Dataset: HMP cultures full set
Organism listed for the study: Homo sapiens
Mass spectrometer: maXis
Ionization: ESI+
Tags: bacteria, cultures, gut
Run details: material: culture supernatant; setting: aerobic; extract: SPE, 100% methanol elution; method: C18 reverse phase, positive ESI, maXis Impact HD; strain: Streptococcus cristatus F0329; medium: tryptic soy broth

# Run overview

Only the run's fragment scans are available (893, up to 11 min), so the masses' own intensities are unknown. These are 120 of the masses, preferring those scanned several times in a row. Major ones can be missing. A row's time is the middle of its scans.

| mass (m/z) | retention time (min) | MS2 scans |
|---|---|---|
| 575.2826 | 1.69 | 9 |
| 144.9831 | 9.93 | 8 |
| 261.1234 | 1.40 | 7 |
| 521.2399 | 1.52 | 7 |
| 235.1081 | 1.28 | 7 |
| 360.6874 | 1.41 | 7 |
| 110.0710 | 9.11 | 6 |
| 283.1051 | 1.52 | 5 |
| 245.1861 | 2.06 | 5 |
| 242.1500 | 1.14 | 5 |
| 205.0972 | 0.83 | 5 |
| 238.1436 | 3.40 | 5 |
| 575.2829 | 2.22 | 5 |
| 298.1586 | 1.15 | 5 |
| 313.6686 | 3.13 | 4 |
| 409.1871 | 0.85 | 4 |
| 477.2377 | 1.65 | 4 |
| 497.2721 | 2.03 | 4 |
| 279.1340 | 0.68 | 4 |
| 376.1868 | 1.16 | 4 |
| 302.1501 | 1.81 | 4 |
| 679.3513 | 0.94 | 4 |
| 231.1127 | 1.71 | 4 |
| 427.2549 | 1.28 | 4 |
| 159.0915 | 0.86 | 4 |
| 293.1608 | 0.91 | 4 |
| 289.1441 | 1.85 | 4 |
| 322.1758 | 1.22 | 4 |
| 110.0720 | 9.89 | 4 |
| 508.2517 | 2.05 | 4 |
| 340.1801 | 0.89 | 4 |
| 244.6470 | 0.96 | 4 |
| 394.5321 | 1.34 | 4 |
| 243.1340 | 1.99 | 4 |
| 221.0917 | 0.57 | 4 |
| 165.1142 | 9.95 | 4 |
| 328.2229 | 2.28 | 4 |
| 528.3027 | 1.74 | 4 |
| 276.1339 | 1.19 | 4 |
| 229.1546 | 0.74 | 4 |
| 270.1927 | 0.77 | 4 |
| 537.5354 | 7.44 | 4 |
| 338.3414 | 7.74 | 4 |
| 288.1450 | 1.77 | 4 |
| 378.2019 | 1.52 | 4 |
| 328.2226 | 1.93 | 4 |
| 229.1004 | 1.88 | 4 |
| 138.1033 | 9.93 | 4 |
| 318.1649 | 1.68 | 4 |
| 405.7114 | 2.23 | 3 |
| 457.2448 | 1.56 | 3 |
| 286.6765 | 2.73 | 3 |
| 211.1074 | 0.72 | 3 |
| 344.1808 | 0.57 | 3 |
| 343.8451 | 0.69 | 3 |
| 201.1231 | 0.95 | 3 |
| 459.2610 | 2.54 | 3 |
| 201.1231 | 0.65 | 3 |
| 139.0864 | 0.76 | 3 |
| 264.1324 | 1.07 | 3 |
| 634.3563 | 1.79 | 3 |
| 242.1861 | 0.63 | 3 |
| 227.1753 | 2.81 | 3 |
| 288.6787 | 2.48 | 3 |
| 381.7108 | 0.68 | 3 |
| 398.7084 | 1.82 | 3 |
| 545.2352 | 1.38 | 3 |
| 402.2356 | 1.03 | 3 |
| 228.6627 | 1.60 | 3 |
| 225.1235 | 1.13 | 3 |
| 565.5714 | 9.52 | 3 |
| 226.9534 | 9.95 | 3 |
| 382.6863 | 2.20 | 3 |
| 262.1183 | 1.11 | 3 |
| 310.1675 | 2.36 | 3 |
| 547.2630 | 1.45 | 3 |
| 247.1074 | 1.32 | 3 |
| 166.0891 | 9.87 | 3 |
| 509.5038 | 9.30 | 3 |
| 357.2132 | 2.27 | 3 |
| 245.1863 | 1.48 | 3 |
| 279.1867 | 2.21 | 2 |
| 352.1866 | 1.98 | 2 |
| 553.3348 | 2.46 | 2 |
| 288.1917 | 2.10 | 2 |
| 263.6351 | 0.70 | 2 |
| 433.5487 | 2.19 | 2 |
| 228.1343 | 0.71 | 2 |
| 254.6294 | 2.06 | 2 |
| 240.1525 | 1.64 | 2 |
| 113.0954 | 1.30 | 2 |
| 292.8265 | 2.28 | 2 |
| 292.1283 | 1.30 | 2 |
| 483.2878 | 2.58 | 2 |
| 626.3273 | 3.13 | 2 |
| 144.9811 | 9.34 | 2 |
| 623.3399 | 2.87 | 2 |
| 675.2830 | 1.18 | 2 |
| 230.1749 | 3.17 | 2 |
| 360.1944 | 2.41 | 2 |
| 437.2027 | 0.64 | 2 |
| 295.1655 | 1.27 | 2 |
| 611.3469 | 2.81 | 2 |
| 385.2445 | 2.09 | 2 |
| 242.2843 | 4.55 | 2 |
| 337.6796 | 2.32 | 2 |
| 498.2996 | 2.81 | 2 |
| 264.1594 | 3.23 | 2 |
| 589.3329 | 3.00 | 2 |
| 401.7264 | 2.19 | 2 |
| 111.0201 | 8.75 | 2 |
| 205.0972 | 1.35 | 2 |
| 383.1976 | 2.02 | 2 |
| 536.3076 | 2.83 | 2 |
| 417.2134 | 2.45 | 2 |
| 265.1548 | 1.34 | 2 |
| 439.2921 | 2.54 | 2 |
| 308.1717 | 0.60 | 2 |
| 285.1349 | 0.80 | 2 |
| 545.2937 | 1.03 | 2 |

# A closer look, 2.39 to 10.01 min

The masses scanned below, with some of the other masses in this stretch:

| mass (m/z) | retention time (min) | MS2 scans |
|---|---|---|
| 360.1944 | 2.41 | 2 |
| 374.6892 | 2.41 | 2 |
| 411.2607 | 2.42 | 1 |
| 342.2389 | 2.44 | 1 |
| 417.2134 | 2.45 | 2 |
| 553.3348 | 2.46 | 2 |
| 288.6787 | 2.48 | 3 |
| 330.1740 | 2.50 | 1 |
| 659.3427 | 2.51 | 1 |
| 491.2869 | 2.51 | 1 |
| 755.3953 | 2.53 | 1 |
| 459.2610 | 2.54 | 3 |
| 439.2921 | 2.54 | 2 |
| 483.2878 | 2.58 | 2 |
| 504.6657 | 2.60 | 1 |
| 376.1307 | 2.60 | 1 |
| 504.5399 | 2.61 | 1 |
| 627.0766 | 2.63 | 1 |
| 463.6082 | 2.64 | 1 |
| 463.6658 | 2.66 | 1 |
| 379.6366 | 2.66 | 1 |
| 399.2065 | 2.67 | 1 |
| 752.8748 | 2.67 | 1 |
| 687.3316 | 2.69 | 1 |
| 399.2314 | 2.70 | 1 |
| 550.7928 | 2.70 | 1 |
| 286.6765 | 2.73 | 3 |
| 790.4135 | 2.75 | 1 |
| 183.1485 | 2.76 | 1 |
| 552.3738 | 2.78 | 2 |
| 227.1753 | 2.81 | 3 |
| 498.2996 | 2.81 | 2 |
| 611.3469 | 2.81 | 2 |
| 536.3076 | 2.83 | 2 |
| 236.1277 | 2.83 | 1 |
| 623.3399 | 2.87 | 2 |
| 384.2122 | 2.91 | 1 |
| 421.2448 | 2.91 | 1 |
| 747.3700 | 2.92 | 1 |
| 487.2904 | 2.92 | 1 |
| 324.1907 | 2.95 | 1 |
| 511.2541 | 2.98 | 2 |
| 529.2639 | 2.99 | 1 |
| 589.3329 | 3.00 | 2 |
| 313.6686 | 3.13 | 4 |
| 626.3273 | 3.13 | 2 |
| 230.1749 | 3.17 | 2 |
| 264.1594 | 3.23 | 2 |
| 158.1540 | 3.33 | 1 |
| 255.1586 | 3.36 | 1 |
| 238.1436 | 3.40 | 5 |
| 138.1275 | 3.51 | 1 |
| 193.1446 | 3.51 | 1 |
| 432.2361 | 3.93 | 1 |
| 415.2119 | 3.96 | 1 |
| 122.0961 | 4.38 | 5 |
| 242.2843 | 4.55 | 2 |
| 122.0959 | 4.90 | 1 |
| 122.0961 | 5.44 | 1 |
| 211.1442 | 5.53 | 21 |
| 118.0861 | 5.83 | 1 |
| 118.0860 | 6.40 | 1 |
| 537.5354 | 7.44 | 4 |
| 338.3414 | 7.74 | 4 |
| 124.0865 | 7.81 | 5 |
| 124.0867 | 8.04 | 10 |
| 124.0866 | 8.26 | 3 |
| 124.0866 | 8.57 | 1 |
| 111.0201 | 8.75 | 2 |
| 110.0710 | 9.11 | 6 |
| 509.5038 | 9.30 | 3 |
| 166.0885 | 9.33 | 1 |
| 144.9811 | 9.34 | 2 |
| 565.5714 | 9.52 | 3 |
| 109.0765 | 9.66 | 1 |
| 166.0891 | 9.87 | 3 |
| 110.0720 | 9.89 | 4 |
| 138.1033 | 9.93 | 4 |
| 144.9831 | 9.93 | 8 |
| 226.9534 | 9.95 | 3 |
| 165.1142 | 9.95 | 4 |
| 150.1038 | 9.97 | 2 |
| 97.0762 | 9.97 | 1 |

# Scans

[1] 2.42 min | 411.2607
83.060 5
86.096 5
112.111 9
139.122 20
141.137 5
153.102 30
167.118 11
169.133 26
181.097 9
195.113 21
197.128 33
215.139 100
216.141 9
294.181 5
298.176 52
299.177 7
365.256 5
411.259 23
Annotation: Ion C20H35N4O5+, likely [M+H]+ of C20H34N4O5; structure open. Confidence 0.93.
Peaks: 411.259: C20H35N4O5+ (precursor); 365.256: C19H33N4O3+; 298.176: C14H24N3O4+; 294.181: C15H24N3O3+; 215.139: C10H19N2O3+; 197.128: C10H17N2O2+; 195.113: C10H15N2O2+; 181.097: C9H13N2O2+; 169.133: C9H17N2O+; 167.118: C9H15N2O+; 153.102: C8H13N2O+; 141.137: C8H17N2+; 139.122: C8H15N2+; 112.111: C7H14N+; 86.096: C5H12N+; 83.060: C4H7N2+

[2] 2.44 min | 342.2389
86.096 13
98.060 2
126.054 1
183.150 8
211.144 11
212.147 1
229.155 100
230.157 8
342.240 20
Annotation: C17H31N3O4, seen as [M+H]+. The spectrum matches diprotin A, CC(CC)C(NC(=O)C1CCCN1C(=O)C(N)C(C)CC)C(=O)O (MSI level 2). Isomers are not excluded. Class: Organic acids and derivatives > Carboxylic acids and derivatives.
Peaks: 342.240: C17H32N3O4+ (precursor); 229.155: C11H21N2O3+; 211.144: C11H19N2O2+; 183.150: C10H19N2O+; 126.054: C6H8NO2+; 98.060: C5H8NO+; 86.096: C5H12N+

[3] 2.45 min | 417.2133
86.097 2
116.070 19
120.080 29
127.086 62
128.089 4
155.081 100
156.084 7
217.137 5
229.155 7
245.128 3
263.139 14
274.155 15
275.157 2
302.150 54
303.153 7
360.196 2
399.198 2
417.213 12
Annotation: Ion C21H29N4O5+, likely [M+H]+ of C21H28N4O5; structure open. Confidence 0.97. Likely class: Polypeptides.
Peaks: 417.213: C21H29N4O5+ (precursor); 302.150: C16H20N3O3+; 274.155: C15H20N3O2+; 263.139: C14H19N2O3+; 229.155: C11H21N2O3+; 155.081: C7H11N2O2+; 127.086: C6H11N2O+; 116.070: C5H10NO2+
Possible structures for C21H28N4O5 [M+H]+ (probability): 0.21 NCC(=O)N1CCCC1C(=O)NC(Cc1ccccc1)C(=O)N1CCCC1C(=O)O (in silico); 0.79 none of these

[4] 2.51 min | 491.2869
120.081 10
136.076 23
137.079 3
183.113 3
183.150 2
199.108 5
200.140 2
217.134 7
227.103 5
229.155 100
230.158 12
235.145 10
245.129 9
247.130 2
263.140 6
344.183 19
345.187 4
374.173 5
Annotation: Ion C25H39N4O6+, likely [M+H]+ of C25H38N4O6; structure open. Confidence 0.96. Likely class: Carboxylic acids and derivatives.
Peaks: 245.129: C14H17N2O2+; 235.145: C13H19N2O2+; 229.155: C11H21N2O3+; 227.103: C10H15N2O4+; 217.134: C13H17N2O+; 199.108: C9H15N2O3+; 136.076: C8H10NO+
Possible structures for C25H38N4O6 [M+H]+ (probability): 0.36 tyrosyl-l-valyl-l-prolyl-l-leucine, CC(C)CC(NC(=O)C1CCCN1C(=O)C(NC(=O)C(N)Cc1ccc(O)cc1)C(C)C)C(=O)O; 0.10 CCC(C)C(NC(=O)C1CCCN1C(=O)C(NC(=O)C(N)Cc1ccc(O)cc1)C(C)C)C(=O)O (in silico); 0.54 none of these

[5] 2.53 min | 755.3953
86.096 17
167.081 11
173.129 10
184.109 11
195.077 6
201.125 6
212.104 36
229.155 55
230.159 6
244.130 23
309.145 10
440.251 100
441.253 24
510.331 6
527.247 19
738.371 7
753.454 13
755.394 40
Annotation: Ion C33H55N8O12+, likely [M+H]+ of C33H54N8O12; structure open. Confidence 0.95.
Peaks: 755.394: C33H55N8O12+ (precursor); 738.371: C33H52N7O12+; 229.155: C11H21N2O3+; 195.077: C9H11N2O3+; 173.129: C8H17N2O2+; 167.081: C8H11N2O2+; 86.096: C5H12N+

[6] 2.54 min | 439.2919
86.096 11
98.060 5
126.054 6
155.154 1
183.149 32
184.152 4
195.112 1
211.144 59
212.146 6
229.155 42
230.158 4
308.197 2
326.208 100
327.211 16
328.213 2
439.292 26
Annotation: Ion C22H39N4O5+, likely [M+H]+ of C22H38N4O5; structure open. Confidence 1.00. Likely class: Polypeptides.
Peaks: 439.292: C22H39N4O5+ (precursor); 326.208: C16H28N3O4+; 229.155: C11H21N2O3+; 211.144: C11H19N2O2+; 183.149: C10H19N2O+; 126.054: C6H8NO2+; 98.060: C5H8NO+; 86.096: C5H12N+
Possible structures for C22H38N4O5 [M+H]+ (probability): 0.09 CC(C)CC(N)C(=O)N1CCCC1C(=O)N1CCCC1C(=O)NC(CC(C)C)C(=O)O; 0.07 CCC(C)C(N)C(=O)N1CCCC1C(=O)N1CCCC1C(=O)NC(CC(C)C)C(=O)O (in silico); 0.04 CCC(C)C(NC(=O)C1CCCN1C(=O)C1CCCN1C(=O)C(N)CC(C)C)C(=O)O (in silico); 0.04 CCC(C)C(N)C(=O)N1CCCC1C(=O)N1CCCC1C(=O)NC(C(=O)O)C(C)CC (in silico); 0.76 none of these

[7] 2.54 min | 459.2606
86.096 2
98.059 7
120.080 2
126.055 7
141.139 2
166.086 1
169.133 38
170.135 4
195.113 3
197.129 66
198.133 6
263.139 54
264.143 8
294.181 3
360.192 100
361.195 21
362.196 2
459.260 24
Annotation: Ion C24H35N4O5+, likely [M+H]+ of C24H34N4O5; structure open. Confidence 1.00. Likely class: Polypeptides.
Peaks: 459.260: C24H35N4O5+ (precursor); 360.192: C19H26N3O4+; 263.139: C14H19N2O3+; 197.129: C10H17N2O2+; 169.133: C9H17N2O+; 126.055: C6H8NO2+; 98.059: C5H8NO+
Possible structures for C24H34N4O5 [M+H]+ (probability): 0.23 CC(C)C(N)C(=O)N1CCCC1C(=O)N1CCCC1C(=O)NC(Cc1ccccc1)C(=O)O (in silico); 0.77 none of these

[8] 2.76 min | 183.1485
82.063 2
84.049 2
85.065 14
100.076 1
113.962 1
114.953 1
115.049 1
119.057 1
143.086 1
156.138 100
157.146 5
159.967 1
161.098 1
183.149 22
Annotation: Ion C10H19N2O+, likely [M+H]+ of C10H18N2O; structure open. Confidence 0.96.
Peaks: 183.149: C10H19N2O+ (precursor); 156.138: C9H18NO+; 85.065: C5H9O+

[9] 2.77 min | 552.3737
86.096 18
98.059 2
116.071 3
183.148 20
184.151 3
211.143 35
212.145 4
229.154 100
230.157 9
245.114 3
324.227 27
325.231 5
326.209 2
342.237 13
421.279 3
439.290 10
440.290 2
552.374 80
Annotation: Ion C28H50N5O6+, likely [M+H]+ of C28H49N5O6; structure open. Confidence 0.98. Likely class: Carboxylic acids and derivatives.
Peaks: 552.374: C28H50N5O6+ (precursor); 439.290: C22H39N4O5+; 342.237: C17H32N3O4+; 324.227: C17H30N3O3+; 229.154: C11H21N2O3+; 211.143: C11H19N2O2+; 183.148: C10H19N2O+; 86.096: C5H12N+
Possible structures for C28H49N5O6 [M+H]+ (probability): 0.33 CC(C)CC(N)C(=O)N1CCCC1C(=O)NC(CC(C)C)C(=O)N1CCCC1C(=O)NC(CC(C)C)C(=O)O; 0.10 CCC(C)C(N)C(=O)N1CCCC1C(=O)NC(C(=O)N1CCCC1C(=O)NC(C(=O)O)C(C)CC)C(C)CC (in silico); 0.57 none of these

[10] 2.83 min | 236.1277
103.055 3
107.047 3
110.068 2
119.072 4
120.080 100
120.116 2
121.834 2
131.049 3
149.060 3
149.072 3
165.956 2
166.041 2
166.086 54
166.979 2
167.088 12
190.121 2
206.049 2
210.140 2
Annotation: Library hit: Phe-C4:0; C13H17NO3; [M+H]+; CCCC(=O)NC(Cc1ccccc1)C(=O)O.
Peaks: 190.121: C12H16NO+; 166.086: C9H12NO2+; 149.060: C9H9O2+; 131.049: C9H7O+

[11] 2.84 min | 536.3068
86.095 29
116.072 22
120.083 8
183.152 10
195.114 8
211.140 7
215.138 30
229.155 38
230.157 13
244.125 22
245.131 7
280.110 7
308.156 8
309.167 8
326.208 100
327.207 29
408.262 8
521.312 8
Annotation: Ion formula C26H42N5O7+; adduct and structure open. Confidence 0.95.
Peaks: 327.207: C20H27N2O2+; 308.156: C10H22N5O6+; 280.110: C21H14N+; 244.125: C5H18N5O6+; 229.155: C11H21N2O3+; 215.138: C10H19N2O3+; 211.140: C6H19N4O4+; 86.095: C5H12N+

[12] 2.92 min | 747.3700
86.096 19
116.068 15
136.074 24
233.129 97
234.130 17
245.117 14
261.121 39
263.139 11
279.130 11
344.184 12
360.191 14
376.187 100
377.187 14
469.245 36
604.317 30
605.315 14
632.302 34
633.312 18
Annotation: Ion C39H51N6O9+, likely [M+H]+ of C39H50N6O9; structure open. Confidence 0.93. Likely class: Polypeptides.
Peaks: 632.302: C34H42N5O7+; 360.191: C19H26N3O4+; 279.130: C9H19N4O6+; 263.139: C14H19N2O3+; 245.117: C15H17O3+; 233.129: C13H17N2O2+; 136.074: C8H10NO+; 86.096: C5H12N+
Possible structures for C39H50N6O9 [M+H]+ (probability): 0.18 CC(C)CC(NC(=O)C(Cc1ccccc1)NC(=O)C1CCC(=O)N1)C(=O)N1CCCC1C(=O)NC(Cc1ccc(O)cc1)C(=O)N1CCCC1C(=O)O (in silico); 0.82 none of these

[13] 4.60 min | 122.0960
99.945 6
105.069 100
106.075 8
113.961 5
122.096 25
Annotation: Ion formula C8H12N+; adduct and structure open. Confidence 1.00. Likely class: Benzene and substituted derivatives.
Peaks: 122.096: C8H12N+ (precursor); 105.069: C8H9+

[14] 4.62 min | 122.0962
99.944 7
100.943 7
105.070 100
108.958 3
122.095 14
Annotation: Ion formula C8H12N+; adduct and structure open. Confidence 0.99.
Peaks: 122.095: C8H12N+ (precursor); 105.070: C8H9+

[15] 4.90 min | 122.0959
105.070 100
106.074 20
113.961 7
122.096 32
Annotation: Ion formula C8H12N+; adduct and structure open. Confidence 1.00. Likely class: Benzene and substituted derivatives.
Peaks: 122.096: C8H12N+ (precursor); 105.070: C8H9+

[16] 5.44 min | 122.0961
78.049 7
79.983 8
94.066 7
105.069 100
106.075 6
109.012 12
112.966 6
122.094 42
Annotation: Ion formula C8H12N+; adduct and structure open. Confidence 0.99.
Peaks: 105.069: C8H9+

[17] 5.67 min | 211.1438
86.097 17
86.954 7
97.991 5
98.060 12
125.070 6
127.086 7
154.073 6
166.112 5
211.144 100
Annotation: Ion C11H19N2O2+, likely [M+H]+ of C11H18N2O2; structure open. Confidence 0.96. Likely class: Carboxylic acids and derivatives.
Peaks: 211.144: C11H19N2O2+ (precursor); 154.073: C7H10N2O2+•; 127.086: C6H11N2O+; 125.070: C6H9N2O+; 98.060: C5H8NO+; 86.097: C5H12N+
Possible structures for C11H18N2O2 [M+H]+ (probability): 0.32 Cyclo(proline-leucine), CC(C)CC1NC(=O)C2CCCN2C1=O; 0.68 none of these

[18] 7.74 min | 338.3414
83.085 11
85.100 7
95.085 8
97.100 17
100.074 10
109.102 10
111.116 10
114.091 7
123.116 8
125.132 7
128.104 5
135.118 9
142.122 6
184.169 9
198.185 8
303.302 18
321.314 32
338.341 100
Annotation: Ion C22H44NO+, likely [M+H]+ of C22H43NO; structure open. Confidence 0.97.
Peaks: 338.341: C22H44NO+ (precursor); 321.314: C22H41O+; 303.302: C22H39+; 198.185: C12H24NO+; 184.169: C11H22NO+; 142.122: C8H16NO+; 135.118: C10H15+; 125.132: C9H17+; 123.116: C9H15+; 114.091: C6H12NO+; 111.116: C8H15+; 109.102: C8H13+; 97.100: C7H13+; 95.085: C7H11+; 85.100: C6H13+; 83.085: C6H11+

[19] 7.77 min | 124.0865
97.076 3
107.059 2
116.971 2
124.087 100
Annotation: Ion C6H10N3+, likely [M+H]+ of C6H9N3; structure open. Confidence 0.94.
Peaks: 124.087: C6H10N3+ (precursor); 107.059: C6H7N2+; 97.076: C5H9N2+
Possible structures for C6H9N3 [M+H]+ (probability): 0.35 benzene-1,3,5-triamine, Nc1cc(N)cc(N)c1; 0.03 2,6-dimethyl-2H-pyrazin-3-imine, CC1=NC(C)C(=N)N=C1; 0.62 none of these

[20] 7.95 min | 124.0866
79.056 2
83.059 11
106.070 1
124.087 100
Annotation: Ion formula C6H10N3+; adduct and structure open. Confidence 0.99.
Peaks: 124.087: C6H10N3+ (precursor); 83.059: C4H7N2+

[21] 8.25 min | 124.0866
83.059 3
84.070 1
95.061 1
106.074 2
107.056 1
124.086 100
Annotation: Ion formula C6H10N3+; adduct and structure open. Confidence 0.99.
Peaks: 124.086: C6H10N3+ (precursor); 95.061: C5H7N2+; 83.059: C4H7N2+

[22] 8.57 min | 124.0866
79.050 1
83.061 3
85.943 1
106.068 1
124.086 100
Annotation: Ion formula C6H10N3+; adduct and structure open. Confidence 0.99.
Peaks: 124.086: C6H10N3+ (precursor); 83.061: C4H7N2+

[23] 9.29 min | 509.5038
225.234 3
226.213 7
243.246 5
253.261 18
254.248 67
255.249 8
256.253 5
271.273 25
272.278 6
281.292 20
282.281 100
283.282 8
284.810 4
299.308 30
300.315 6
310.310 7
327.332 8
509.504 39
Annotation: Ion C32H65N2O2+, likely [M+H]+ of C32H64N2O2; structure open. Confidence 0.93. Likely class: Fatty Acyls.
Peaks: 509.504: C32H65N2O2+ (precursor); 310.310: C20H40NO+; 282.281: C18H36NO+; 271.273: C16H35N2O+; 254.248: C16H32NO+; 253.261: C16H33N2+
Possible structures for C32H64N2O2 [M+H]+ (probability): 0.50 N-[2-(tetradecanoylamino)ethyl]hexadecanamide, CCCCCCCCCCCCCCCC(=O)NCCNC(=O)CCCCCCCCCCCCC; 0.50 none of these

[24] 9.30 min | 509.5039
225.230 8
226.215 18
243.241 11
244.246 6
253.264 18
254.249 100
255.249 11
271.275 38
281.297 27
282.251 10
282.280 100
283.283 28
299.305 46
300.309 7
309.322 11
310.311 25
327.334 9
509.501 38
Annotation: Ion C32H65N2O2+, likely [M+H]+ of C32H64N2O2; structure open. Confidence 0.93. Likely class: Fatty Acyls.
Peaks: 509.501: C32H65N2O2+ (precursor); 327.334: C20H43N2O+; 310.311: C20H40NO+; 299.305: C18H39N2O+; 282.280: C18H36NO+; 271.275: C16H35N2O+; 254.249: C16H32NO+; 253.264: C16H33N2+; 243.241: C14H31N2O+; 226.215: C14H28NO+; 225.230: C14H29N2+
Possible structures for C32H64N2O2 [M+H]+ (probability): 0.50 N-[2-(tetradecanoylamino)ethyl]hexadecanamide, CCCCCCCCCCCCCCCC(=O)NCCNC(=O)CCCCCCCCCCCCC; 0.50 none of these

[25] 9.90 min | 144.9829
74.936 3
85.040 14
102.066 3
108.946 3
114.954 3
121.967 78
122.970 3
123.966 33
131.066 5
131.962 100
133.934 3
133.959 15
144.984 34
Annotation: Likely inorganic or metal-containing ion. Confidence 0.80.

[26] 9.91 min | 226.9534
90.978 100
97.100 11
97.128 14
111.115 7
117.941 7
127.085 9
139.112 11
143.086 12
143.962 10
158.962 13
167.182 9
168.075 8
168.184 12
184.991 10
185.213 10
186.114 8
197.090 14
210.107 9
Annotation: Likely salt cluster ion. This scan alone may not settle the call. Confidence 0.93.

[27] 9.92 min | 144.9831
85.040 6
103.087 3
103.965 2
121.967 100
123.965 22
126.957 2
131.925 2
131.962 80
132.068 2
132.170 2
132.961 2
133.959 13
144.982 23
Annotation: Likely inorganic or metal-containing ion. Confidence 0.80.

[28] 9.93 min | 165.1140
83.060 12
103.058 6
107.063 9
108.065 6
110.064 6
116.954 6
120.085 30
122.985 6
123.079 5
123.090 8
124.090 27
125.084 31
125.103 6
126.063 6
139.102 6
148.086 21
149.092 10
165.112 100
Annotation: Best ion formula, uncertain: C8H13N4+. This scan alone may not settle the call.

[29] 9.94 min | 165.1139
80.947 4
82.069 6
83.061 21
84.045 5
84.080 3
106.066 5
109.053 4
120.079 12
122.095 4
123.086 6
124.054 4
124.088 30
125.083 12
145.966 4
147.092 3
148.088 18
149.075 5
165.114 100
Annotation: Ion formula C8H13N4+; adduct and structure open. This scan alone may not settle the call.

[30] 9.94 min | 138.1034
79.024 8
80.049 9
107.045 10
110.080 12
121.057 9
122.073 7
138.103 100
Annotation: Best ion formula, uncertain: C7H12N3+. This scan alone may not settle the call.

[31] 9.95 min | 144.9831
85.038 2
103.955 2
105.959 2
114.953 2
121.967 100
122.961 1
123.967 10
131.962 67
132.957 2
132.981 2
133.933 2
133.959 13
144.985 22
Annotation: Likely inorganic or metal-containing ion. Confidence 0.80.

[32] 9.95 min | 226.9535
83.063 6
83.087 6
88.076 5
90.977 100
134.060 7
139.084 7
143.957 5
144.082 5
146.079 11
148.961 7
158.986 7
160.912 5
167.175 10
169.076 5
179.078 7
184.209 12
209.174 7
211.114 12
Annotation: Likely salt cluster ion. This scan alone may not settle the call. Confidence 0.94.

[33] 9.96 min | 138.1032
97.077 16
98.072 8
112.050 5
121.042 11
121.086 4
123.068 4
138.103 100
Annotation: Best ion formula, uncertain: C7H12N3+.

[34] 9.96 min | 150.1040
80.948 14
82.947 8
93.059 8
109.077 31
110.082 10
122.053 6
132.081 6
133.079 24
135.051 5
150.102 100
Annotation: Best ion formula, uncertain: C8H12N3+.

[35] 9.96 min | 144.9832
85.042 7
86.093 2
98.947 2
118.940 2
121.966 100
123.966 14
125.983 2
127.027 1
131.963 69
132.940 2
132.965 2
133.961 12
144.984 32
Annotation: Likely inorganic or metal-containing ion. Confidence 0.80.

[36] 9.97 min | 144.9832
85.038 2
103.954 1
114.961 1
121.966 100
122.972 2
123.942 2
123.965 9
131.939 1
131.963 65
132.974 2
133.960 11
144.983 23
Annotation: Likely inorganic or metal-containing ion. Confidence 0.80.

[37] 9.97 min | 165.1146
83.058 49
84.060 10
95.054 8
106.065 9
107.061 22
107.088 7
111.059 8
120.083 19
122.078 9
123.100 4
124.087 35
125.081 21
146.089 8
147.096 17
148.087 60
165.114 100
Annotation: Best ion formula, uncertain: C8H13N4+. This scan alone may not settle the call. Confidence 0.87.
Peaks: 165.114: C8H13N4+ (precursor); 148.087: C8H10N3+; 125.081: C5H9N4+; 124.087: C6H10N3+; 107.061: C6H7N2+; 106.065: C7H8N+

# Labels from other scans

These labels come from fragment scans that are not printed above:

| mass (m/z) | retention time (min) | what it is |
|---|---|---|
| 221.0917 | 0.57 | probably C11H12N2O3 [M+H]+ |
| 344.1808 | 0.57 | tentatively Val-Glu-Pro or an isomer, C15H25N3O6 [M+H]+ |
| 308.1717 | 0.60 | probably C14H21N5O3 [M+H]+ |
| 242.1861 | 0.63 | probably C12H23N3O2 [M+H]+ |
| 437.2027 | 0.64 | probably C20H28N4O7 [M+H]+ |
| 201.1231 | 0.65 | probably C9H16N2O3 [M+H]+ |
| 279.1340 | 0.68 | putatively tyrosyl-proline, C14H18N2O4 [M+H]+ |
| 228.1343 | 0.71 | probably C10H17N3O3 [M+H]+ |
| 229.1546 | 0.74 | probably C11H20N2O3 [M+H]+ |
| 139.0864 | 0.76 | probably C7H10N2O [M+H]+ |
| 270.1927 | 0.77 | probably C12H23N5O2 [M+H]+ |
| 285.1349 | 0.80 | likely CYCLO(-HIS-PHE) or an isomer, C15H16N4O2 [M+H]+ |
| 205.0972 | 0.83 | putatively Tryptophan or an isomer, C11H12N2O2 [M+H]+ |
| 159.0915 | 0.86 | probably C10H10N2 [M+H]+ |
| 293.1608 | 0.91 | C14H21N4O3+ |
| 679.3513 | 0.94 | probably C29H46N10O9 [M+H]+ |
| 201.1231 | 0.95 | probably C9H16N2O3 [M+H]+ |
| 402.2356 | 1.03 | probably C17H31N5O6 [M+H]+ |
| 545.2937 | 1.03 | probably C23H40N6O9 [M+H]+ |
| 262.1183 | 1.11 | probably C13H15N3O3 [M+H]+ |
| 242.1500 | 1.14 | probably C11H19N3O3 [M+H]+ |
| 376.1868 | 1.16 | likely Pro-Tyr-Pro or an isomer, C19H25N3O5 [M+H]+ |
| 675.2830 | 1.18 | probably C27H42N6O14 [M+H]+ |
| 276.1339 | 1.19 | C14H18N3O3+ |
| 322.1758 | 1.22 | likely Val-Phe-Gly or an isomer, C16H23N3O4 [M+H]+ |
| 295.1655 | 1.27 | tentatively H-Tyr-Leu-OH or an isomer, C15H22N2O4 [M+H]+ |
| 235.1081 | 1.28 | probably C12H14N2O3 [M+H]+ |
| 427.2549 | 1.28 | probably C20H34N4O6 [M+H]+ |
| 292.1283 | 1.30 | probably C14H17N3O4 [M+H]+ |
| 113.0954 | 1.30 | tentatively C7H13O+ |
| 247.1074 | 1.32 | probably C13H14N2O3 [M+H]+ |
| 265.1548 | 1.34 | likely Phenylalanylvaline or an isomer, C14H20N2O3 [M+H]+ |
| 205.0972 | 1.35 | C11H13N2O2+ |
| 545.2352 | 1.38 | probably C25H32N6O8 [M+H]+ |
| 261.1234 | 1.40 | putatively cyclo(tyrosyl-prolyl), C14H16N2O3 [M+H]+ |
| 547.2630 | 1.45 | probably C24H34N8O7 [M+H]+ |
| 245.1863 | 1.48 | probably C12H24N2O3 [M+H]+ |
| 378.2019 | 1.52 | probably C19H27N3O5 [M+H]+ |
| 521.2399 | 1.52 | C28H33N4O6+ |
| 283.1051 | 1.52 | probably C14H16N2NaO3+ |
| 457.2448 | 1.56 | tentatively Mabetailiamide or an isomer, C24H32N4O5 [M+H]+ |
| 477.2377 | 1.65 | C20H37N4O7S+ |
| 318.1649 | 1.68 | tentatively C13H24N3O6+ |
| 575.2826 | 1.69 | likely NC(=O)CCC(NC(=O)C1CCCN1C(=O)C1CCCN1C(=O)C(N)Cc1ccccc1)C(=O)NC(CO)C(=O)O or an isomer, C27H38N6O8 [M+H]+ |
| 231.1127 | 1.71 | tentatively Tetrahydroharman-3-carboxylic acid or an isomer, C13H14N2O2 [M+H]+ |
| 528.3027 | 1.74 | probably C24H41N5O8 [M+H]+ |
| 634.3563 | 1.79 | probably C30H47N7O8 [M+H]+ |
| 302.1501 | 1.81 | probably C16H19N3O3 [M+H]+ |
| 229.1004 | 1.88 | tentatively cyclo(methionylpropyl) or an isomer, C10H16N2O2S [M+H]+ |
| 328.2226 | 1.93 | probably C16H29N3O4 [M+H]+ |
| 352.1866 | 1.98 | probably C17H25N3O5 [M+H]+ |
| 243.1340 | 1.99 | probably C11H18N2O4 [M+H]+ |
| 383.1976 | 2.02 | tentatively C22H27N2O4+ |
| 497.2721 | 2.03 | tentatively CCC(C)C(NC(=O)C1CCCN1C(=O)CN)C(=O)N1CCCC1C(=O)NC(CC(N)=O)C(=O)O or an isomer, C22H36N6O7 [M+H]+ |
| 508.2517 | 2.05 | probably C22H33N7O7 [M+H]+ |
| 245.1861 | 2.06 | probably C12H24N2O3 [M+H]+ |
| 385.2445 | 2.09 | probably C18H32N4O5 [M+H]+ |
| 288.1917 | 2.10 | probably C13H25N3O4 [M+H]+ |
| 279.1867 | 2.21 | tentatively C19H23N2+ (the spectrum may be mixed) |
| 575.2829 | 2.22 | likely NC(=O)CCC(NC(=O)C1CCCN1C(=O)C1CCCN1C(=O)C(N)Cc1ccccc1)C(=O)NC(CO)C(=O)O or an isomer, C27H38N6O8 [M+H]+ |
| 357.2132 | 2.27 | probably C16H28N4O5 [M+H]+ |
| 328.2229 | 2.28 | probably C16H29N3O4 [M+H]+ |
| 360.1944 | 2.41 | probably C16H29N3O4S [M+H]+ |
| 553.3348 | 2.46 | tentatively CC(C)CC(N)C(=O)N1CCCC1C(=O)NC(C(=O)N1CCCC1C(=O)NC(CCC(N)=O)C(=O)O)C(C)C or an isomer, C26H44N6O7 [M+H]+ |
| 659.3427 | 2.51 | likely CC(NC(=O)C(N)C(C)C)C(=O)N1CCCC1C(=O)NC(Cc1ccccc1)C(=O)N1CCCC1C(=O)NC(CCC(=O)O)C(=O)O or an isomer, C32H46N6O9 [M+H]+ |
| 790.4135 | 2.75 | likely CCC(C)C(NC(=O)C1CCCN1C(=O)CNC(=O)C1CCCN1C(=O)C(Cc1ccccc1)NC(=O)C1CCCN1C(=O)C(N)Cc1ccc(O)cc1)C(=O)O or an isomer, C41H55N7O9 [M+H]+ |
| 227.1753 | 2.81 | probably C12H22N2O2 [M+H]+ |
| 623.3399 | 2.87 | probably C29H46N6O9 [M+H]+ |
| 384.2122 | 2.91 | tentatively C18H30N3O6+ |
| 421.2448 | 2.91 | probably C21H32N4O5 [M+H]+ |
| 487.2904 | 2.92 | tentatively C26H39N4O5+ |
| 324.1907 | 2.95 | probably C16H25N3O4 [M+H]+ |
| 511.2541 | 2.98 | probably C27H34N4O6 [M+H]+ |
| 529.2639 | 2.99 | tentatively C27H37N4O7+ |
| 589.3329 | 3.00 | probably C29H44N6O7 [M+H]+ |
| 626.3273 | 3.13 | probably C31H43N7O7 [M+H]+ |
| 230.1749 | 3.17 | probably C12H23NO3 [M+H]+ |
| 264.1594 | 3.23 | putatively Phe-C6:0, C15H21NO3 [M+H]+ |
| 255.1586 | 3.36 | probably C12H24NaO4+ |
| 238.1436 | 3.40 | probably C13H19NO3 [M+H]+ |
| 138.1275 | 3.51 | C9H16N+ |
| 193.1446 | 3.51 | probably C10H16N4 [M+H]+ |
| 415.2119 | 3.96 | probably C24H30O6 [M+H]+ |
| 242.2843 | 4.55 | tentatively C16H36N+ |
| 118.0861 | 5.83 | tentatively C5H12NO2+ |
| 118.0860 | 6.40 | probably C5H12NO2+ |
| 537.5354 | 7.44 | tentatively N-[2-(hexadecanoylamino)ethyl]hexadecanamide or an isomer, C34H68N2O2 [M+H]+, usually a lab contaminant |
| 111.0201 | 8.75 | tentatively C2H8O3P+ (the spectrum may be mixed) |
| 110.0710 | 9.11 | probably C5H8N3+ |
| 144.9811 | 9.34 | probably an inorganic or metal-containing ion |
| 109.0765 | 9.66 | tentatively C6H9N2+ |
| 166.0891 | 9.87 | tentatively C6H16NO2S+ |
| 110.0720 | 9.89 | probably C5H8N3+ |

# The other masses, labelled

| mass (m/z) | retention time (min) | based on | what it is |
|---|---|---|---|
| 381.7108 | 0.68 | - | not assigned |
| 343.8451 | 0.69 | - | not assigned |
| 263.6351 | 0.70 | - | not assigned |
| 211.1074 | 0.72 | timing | probably [M+H-NH3]+ of the molecule that gives 228.1343 (C10H17N3O3) |
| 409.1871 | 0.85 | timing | probably [2M+H]+ of the molecule that gives 205.0972 (putatively Tryptophan or an isomer) |
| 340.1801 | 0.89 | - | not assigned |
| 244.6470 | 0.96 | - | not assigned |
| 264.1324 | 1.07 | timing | probably [M+Na]+ of the molecule that gives 242.1500 (C11H19N3O3) |
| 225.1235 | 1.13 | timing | probably [M+H-NH3]+ of the molecule that gives 242.1500 (C11H19N3O3) |
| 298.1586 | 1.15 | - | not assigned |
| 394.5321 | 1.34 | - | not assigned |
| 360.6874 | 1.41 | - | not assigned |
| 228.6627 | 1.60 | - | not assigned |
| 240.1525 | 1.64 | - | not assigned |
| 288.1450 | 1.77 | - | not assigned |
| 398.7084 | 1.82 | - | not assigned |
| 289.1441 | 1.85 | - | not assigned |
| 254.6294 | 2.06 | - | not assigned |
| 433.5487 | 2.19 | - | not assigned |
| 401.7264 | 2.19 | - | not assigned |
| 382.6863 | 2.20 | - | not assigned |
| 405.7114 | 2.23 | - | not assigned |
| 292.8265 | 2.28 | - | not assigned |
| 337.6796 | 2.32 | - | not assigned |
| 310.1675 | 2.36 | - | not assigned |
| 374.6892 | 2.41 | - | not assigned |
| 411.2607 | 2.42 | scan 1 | probably C20H34N4O5 [M+H]+ |
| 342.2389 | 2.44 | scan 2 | putatively diprotin A or an isomer, C17H31N3O4 [M+H]+ |
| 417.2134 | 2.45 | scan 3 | probably C21H28N4O5 [M+H]+ |
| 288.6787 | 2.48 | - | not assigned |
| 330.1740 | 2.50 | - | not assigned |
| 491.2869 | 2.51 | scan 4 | probably C25H38N4O6 [M+H]+ |
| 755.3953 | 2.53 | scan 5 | probably C33H54N8O12 [M+H]+ |
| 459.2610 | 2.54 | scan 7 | probably C24H34N4O5 [M+H]+ |
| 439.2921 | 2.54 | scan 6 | probably C22H38N4O5 [M+H]+ |
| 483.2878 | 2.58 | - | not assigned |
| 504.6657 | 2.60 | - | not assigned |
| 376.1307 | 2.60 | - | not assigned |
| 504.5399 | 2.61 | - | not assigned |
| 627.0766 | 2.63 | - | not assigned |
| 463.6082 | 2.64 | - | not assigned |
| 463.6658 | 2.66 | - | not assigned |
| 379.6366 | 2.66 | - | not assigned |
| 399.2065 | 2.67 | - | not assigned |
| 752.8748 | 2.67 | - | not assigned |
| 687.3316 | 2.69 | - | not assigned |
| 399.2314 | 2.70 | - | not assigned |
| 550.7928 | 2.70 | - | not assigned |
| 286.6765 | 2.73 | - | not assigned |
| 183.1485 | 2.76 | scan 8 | probably C10H18N2O [M+H]+ |
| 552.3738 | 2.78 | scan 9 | probably C28H49N5O6 [M+H]+ |
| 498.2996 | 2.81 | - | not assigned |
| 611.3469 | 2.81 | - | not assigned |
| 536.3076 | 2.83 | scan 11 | C26H42N5O7+ |
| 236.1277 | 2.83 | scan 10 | putatively Phe-C4:0, C13H17NO3 [M+H]+ |
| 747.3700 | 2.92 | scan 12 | probably C39H50N6O9 [M+H]+ |
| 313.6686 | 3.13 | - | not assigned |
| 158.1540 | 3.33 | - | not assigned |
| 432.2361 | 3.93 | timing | probably [M+NH4]+ of the molecule that gives 415.2119 (C24H30O6) |
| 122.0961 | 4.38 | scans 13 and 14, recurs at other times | C8H12N+ (perhaps background, or a peak's tail) |
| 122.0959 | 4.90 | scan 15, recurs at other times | C8H12N+ (perhaps background, or a peak's tail) |
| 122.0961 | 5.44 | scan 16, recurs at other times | C8H12N+ (perhaps background, or a peak's tail) |
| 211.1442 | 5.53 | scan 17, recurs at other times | probably C11H18N2O2 [M+H]+ (perhaps background, or a peak's tail) |
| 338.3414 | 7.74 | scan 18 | probably C22H43NO [M+H]+ |
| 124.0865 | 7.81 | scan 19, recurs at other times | probably C6H9N3 [M+H]+ (perhaps background, or a peak's tail) |
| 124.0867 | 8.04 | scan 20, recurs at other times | C6H10N3+ (perhaps background, or a peak's tail) |
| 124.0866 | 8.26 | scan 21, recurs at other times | C6H10N3+ (perhaps background, or a peak's tail) |
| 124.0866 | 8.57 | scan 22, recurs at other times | C6H10N3+ (perhaps background, or a peak's tail) |
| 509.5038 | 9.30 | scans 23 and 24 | probably C32H64N2O2 [M+H]+ |
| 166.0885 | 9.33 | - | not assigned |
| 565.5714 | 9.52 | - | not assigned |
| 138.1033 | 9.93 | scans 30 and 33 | tentatively C7H12N3+ |
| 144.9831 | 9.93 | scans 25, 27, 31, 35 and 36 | probably an inorganic or metal-containing ion |
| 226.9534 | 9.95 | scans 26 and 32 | probably a salt cluster ion |
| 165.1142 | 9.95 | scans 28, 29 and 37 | tentatively C8H13N4+ |
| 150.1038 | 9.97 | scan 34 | tentatively C8H12N3+ |
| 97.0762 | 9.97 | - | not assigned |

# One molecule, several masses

- At 0.71 min, 2 masses probably come from one molecule, C10H17N3O3: 228.1343 [M+H]+ and 211.1074 [M+H-NH3]+.
- At 0.83 min, 2 masses probably come from one molecule, putatively Tryptophan or an isomer (C11H12N2O2): 205.0972 [M+H]+ and 409.1871 [2M+H]+.
- At 1.14 min, 3 masses probably come from one molecule, C11H19N3O3: 242.1500 [M+H]+, 264.1324 [M+Na]+ and 225.1235 [M+H-NH3]+.
- At 3.96 min, 2 masses probably come from one molecule, C24H30O6: 415.2119 [M+H]+ and 432.2361 [M+NH4]+.